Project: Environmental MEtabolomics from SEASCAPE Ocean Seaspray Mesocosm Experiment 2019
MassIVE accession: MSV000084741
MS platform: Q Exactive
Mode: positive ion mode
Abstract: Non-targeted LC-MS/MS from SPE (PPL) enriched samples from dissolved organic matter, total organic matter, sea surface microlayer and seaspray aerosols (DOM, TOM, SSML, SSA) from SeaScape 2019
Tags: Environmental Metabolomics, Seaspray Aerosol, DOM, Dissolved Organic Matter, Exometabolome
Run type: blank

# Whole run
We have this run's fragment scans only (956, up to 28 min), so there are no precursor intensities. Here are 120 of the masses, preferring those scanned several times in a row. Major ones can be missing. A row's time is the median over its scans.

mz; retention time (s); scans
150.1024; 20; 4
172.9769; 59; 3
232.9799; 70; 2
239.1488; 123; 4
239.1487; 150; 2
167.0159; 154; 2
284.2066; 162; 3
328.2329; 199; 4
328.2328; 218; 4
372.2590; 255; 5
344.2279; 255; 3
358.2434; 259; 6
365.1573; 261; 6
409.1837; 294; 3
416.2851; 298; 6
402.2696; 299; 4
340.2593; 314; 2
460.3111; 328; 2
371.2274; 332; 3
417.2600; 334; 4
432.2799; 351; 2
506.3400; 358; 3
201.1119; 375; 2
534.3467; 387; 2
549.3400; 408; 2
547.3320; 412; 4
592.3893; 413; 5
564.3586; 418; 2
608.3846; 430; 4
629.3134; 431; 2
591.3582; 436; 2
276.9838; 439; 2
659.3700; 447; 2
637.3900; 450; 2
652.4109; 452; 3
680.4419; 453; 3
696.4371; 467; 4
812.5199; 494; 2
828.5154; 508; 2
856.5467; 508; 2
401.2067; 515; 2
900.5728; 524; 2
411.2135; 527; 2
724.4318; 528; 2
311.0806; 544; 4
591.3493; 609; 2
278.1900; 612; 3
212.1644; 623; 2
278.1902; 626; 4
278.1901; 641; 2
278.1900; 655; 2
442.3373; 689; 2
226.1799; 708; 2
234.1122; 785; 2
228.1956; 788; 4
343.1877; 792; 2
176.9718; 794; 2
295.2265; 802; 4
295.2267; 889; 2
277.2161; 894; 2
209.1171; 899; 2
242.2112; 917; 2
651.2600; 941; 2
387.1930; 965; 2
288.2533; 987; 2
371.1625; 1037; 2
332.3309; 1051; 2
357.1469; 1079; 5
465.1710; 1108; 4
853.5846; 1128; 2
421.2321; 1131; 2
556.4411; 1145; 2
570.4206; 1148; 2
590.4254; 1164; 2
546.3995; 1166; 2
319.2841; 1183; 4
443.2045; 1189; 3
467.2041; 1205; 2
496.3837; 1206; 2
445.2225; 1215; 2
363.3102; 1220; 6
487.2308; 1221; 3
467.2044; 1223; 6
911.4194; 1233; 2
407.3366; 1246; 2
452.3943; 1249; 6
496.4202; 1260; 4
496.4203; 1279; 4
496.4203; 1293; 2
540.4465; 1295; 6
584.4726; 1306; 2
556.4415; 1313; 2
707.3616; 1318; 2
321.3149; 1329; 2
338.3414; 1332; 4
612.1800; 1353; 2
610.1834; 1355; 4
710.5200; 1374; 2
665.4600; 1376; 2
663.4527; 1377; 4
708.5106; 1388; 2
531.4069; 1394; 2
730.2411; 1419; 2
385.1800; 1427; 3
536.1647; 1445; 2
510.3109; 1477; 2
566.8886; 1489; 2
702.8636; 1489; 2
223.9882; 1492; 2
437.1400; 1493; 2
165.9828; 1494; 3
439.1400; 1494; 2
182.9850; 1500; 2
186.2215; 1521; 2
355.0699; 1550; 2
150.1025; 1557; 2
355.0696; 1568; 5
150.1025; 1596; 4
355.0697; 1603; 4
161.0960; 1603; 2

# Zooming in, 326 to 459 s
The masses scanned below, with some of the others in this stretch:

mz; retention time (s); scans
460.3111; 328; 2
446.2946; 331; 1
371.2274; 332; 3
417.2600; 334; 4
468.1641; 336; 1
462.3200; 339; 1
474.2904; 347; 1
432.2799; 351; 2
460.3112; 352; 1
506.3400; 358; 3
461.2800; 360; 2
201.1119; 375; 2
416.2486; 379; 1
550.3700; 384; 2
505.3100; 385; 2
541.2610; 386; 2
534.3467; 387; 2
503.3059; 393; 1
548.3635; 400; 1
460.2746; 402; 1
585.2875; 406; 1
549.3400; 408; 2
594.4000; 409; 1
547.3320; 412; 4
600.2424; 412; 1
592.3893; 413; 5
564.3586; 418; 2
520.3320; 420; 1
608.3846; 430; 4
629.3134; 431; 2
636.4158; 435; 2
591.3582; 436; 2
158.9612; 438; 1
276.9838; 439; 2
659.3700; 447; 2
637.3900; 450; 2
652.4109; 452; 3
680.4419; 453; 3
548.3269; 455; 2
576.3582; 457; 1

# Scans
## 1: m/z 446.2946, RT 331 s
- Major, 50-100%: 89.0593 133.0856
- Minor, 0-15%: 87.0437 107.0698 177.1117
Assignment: C19H44NO10+; most likely C19H40O10 as [M+NH4]+. No structure assigned. (p = 0.97). Likely class: Organooxygen compounds.
Possible structures for C19H40O10 [M+NH4]+ (probability): CC(O)COCCOCCOCCOCCOCCOCCOCCOCCO 0.27 | CC(CO)OCCOCCOCCOCCOCCOCCOCCOCCO (in silico) 0.09 | nonaethylene glycol monomethyl ether, COCCOCCOCCOCCOCCOCCOCCOCCOCCO 0.07 | OCCCOCCOCCOCCOCCOCCOCCOCCOCCO (in silico) 0.04 | not listed 0.53
Peak assignments: 177.1117 C8H17O4+ | 133.0856 C6H13O3+ | 107.0698 C4H11O3+ | 89.0593 C4H9O2+ | 87.0437 C4H7O2+

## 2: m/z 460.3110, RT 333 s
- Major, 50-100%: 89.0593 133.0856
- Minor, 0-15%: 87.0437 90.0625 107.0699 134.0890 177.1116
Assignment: C20H46NO10+; most likely C20H42O10 as [M+NH4]+. No structure assigned. (p = 0.98). Likely class: Organooxygen compounds.
Possible structures for C20H42O10 [M+NH4]+ (probability): OCCOCCOCCOCCOCCCCOCCOCCOCCOCCO 0.48 | PEG-10EO, CCOCCOCCOCCOCCOCCOCCOCCOCCOCCO 0.08 | not listed 0.44
Peak assignments: 177.1116 C8H17O4+ | 133.0856 C6H13O3+ | 107.0699 C4H11O3+ | 89.0593 C4H9O2+ | 87.0437 C4H7O2+

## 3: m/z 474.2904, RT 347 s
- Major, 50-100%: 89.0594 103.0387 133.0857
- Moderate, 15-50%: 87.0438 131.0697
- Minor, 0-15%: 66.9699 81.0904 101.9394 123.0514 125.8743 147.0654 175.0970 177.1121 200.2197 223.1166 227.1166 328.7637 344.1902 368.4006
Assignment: C20H44NO11+; most likely C20H40O11 as [M+NH4]+. No structure assigned. (p = 0.95).
Possible structures for C20H40O11 [M+NH4]+ (probability): CCOC(=O)COCCOCCOCCOCCOCCOCCOCCOCCO (in silico) 0.19 | not listed 0.81
Peak assignments: 344.1902 C13H30NO9+ | 223.1166 C9H19O6+ | 177.1121 C8H17O4+ | 175.0970 C8H15O4+ | 147.0654 C6H11O4+ | 133.0857 C6H13O3+ | 131.0697 C6H11O3+ | 103.0387 C4H7O3+ | 89.0594 C4H9O2+ | 87.0438 C4H7O2+

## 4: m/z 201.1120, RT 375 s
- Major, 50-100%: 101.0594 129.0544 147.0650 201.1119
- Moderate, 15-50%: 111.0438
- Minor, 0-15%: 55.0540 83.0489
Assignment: Ion formula C10H17O4+; adduct and structure open. (p = 1.00).
Peak assignments: 201.1119 C10H17O4+ (precursor) | 147.0650 C6H11O4+ | 129.0544 C6H9O3+ | 111.0438 C6H7O2+ | 101.0594 C5H9O2+ | 83.0489 C5H7O+ | 55.0540 C4H7+

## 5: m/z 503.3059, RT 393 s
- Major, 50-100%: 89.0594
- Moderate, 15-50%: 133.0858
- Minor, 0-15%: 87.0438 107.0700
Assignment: undecaethylene glycol, C22H46O12, [M+H]+, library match (level 2). SMILES OCCOCCOCCOCCOCCOCCOCCOCCOCCOCCOCCO. Class: Organooxygen compounds.
Peak assignments: 133.0858 C6H13O3+ | 107.0700 C4H11O3+ | 89.0594 C4H9O2+ | 87.0438 C4H7O2+

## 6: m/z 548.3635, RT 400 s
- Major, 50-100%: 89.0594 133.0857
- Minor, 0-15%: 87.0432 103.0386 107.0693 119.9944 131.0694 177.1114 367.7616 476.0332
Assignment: C24H54NO12+; most likely C24H50O12 as [M+NH4]+. No structure assigned. (p = 0.93). Likely class: Organooxygen compounds.
Possible structures for C24H50O12 [M+NH4]+ (probability): CCOCCOCCOCCOCCOCCOCCOCCOCCOCCOCCOCCO (in silico) 0.13 | not listed 0.87
Peak assignments: 177.1114 C8H17O4+ | 133.0857 C6H13O3+ | 131.0694 C6H11O3+ | 107.0693 C4H11O3+ | 103.0386 C4H7O3+ | 89.0594 C4H9O2+ | 87.0432 C4H7O2+

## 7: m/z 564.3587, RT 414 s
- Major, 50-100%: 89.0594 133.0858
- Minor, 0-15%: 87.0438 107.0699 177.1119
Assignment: C24H50O13, [M+NH4]+: dodecaethylene glycol or an isomer (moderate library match). OCCOCCOCCOCCOCCOCCOCCOCCOCCOCCOCCOCCO. Belongs to Organooxygen compounds.
Peak assignments: 177.1119 C8H17O4+ | 133.0858 C6H13O3+ | 89.0594 C4H9O2+ | 87.0438 C4H7O2+

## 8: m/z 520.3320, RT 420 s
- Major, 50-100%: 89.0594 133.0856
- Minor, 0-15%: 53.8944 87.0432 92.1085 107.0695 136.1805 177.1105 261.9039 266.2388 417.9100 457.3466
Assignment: undecaethylene glycol, OCCOCCOCCOCCOCCOCCOCCOCCOCCOCCOCCO; C22H46O12, [M+NH4]+. No standard was run. (p = 0.94). Likely class: Organooxygen compounds.
Possible structures for C22H46O12 [M+NH4]+ (probability): undecaethylene glycol, OCCOCCOCCOCCOCCOCCOCCOCCOCCOCCOCCO 0.94 | not listed 0.06
Peak assignments: 133.0856 C6H13O3+ | 107.0695 C4H11O3+ | 89.0594 C4H9O2+ | 87.0432 C4H7O2+

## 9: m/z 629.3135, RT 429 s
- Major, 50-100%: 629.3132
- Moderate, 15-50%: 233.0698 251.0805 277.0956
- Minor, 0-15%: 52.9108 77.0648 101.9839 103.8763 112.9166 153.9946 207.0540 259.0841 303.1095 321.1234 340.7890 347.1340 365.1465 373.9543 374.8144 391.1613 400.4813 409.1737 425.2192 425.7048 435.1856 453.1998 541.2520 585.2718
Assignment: Unassigned.

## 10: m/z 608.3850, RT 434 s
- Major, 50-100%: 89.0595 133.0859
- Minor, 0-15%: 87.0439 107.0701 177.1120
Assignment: C26H54O14, [M+NH4]+: HO-PEG13-OH or an isomer (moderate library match). OCCOCCOCCOCCOCCOCCOCCOCCOCCOCCOCCOCCOCCO.
Peak assignments: 177.1120 C8H17O4+ | 133.0859 C6H13O3+ | 89.0595 C4H9O2+ | 87.0439 C4H7O2+

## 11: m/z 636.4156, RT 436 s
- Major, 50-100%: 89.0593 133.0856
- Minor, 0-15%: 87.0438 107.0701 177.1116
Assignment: C28H62NO14+; most likely C28H58O14 as [M+NH4]+. No structure assigned. (p = 0.92). Likely class: Organooxygen compounds.
Possible structures for C28H58O14 [M+NH4]+ (probability): CCOCCOCCOCCOCCOCCOCCOCCOCCOCCOCCOCCOCCOCCO 0.19 | OCCOCCOCCOCCOCCOCCOCCCCOCCOCCOCCOCCOCCOCCO (in silico) 0.13 | not listed 0.68
Peak assignments: 177.1116 C8H17O4+ | 133.0856 C6H13O3+ | 107.0701 C4H11O3+ | 89.0593 C4H9O2+ | 87.0438 C4H7O2+

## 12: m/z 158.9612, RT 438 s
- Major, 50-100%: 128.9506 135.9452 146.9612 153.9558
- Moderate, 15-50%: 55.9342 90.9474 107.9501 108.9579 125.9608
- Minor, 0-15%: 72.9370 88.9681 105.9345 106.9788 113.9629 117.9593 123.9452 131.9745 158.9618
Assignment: Reads as inorganic or metal-containing ion. (p = 0.80)

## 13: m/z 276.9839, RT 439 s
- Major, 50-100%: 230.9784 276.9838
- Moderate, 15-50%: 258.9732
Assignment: Reads as inorganic or metal-containing ion. (p = 0.80)

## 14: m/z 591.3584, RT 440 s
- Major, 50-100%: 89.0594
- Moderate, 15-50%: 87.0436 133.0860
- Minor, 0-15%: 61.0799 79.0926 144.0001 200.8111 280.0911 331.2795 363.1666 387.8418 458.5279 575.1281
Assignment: Tentatively HO-PEG13-OH, OCCOCCOCCOCCOCCOCCOCCOCCOCCOCCOCCOCCOCCO or a related isomer (C26H54O14, [M+H]+). This ion alone may not settle the call. (p = 0.50).
Peak assignments: 133.0860 C6H13O3+ | 89.0594 C4H9O2+ | 87.0436 C4H7O2+

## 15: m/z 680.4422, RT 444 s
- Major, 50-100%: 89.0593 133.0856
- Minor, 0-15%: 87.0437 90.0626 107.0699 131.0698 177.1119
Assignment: C30H66NO15+; most likely C30H62O15 as [M+NH4]+. No structure assigned. (p = 0.87). Likely class: Organooxygen compounds.
Possible structures for C30H62O15 [M+NH4]+ (probability): CCOCCOCCOCCOCCOCCOCCOCCOCCOCCOCCOCCOCCOCCOCCO 0.43 | OCCOCCOCCOCCOCCOCCOCCCCOCCOCCOCCOCCOCCOCCOCCO 0.17 | not listed 0.40
Peak assignments: 177.1119 C8H17O4+ | 133.0856 C6H13O3+ | 131.0698 C6H11O3+ | 107.0699 C4H11O3+ | 89.0593 C4H9O2+ | 87.0437 C4H7O2+

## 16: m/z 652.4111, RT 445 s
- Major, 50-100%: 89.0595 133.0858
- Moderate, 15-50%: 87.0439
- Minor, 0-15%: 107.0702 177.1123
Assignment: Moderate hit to HO-PEG14-OH, O(CCO)CCOCCOCCOCCOCCOCCOCCOCCOCCOCCOCCOCCOCCO; C28H58O15 as [M+NH4]+. The formula is firmer than the structure.
Peak assignments: 177.1123 C8H17O4+ | 133.0858 C6H13O3+ | 89.0595 C4H9O2+ | 87.0439 C4H7O2+

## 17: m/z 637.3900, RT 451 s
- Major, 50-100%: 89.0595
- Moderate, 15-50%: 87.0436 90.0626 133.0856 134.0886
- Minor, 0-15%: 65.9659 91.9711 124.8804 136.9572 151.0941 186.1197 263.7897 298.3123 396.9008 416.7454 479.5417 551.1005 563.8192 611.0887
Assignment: Tentative composition C28H59O15+. What was isolated is the M+2 isotope of that ion. (p = 0.55)

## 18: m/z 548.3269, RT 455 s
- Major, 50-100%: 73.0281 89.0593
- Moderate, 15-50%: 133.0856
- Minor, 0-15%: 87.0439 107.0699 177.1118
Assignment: C23H50NO13+; most likely C23H46O13 as [M+NH4]+. No structure assigned. (p = 0.88). Likely class: Carboxylic acids and derivatives.
Possible structures for C23H46O13 [M+NH4]+ (probability): O=COCCOCCOCCOCCOCCOCCOCCOCCOCCOCCOCCO (in silico) 0.20 | not listed 0.80
Peak assignments: 177.1118 C8H17O4+ | 133.0856 C6H13O3+ | 107.0699 C4H11O3+ | 89.0593 C4H9O2+ | 87.0439 C4H7O2+ | 73.0281 C3H5O2+

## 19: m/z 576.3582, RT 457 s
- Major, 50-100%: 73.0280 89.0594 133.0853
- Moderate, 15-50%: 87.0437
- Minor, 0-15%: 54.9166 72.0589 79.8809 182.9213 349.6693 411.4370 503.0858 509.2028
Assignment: Tentative composition C25H54NO13+. (p = 0.73).
Possible structures for C25H50O13 [M+NH4]+ (probability): CCOC(=O)CCOCCOCCOCCOCCOCCOCCOCCOCCOCCOCCO 0.23 | OCCOCCOCCOCCOCCOCCOCCOCCOCCOCCOCCOCC1CO1 0.17 | not listed 0.60
Peak assignments: 133.0853 C6H13O3+ | 89.0594 C4H9O2+ | 87.0437 C4H7O2+ | 73.0280 C3H5O2+

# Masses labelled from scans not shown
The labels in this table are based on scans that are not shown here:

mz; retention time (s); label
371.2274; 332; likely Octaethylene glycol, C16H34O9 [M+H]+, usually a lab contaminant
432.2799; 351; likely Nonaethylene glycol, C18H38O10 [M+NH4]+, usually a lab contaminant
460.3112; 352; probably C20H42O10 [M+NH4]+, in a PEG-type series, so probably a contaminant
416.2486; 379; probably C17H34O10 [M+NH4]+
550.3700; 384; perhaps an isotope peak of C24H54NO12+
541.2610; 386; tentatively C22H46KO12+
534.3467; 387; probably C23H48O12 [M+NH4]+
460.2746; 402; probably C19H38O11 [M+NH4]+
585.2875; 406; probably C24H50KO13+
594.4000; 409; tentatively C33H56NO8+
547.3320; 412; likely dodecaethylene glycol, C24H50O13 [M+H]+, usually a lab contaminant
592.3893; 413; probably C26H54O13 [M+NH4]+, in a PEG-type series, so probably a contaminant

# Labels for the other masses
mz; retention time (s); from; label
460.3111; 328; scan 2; probably C20H42O10 [M+NH4]+, in a PEG-type series, so probably a contaminant
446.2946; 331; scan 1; probably C19H40O10 [M+NH4]+
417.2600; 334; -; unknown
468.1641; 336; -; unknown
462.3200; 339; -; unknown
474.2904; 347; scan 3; probably C20H40O11 [M+NH4]+
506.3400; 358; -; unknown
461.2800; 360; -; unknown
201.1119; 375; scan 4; C10H17O4+
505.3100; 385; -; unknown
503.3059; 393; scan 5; putatively undecaethylene glycol, C22H46O12 [M+H]+, usually a lab contaminant
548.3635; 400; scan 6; probably C24H50O12 [M+NH4]+, in a PEG-type series, so probably a contaminant
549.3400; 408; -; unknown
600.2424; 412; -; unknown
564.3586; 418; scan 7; tentatively dodecaethylene glycol or an isomer, C24H50O13 [M+NH4]+, usually a lab contaminant
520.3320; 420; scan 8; undecaethylene glycol, C22H46O12 [M+NH4]+, usually a lab contaminant
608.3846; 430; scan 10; tentatively HO-PEG13-OH or an isomer, C26H54O14 [M+NH4]+, usually a lab contaminant
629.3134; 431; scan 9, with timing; probably [M+K]+ of the molecule that gives 591.3582 (tentatively HO-PEG13-OH or an isomer), usually a lab contaminant
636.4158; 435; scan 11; probably C28H58O14 [M+NH4]+, in a PEG-type series, so probably a contaminant
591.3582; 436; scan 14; tentatively HO-PEG13-OH or an isomer, C26H54O14 [M+H]+, usually a lab contaminant
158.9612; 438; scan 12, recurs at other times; probably an inorganic or metal-containing ion (perhaps background, or a peak's tail)
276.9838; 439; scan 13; probably an inorganic or metal-containing ion
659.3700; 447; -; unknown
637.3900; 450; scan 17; perhaps an isotope peak of C28H59O15+
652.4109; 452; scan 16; tentatively HO-PEG14-OH or an isomer, C28H58O15 [M+NH4]+, usually a lab contaminant
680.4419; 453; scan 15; probably C30H62O15 [M+NH4]+, in a PEG-type series, so probably a contaminant
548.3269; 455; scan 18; probably C23H46O13 [M+NH4]+, in a PEG-type series, so probably a contaminant
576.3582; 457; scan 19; tentatively C25H54NO13+

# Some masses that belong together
- At 436 s, 2 masses probably come from one molecule, tentatively HO-PEG13-OH or an isomer (C26H54O14), usually a lab contaminant: 591.3582 [M+H]+ and 629.3134 [M+K]+.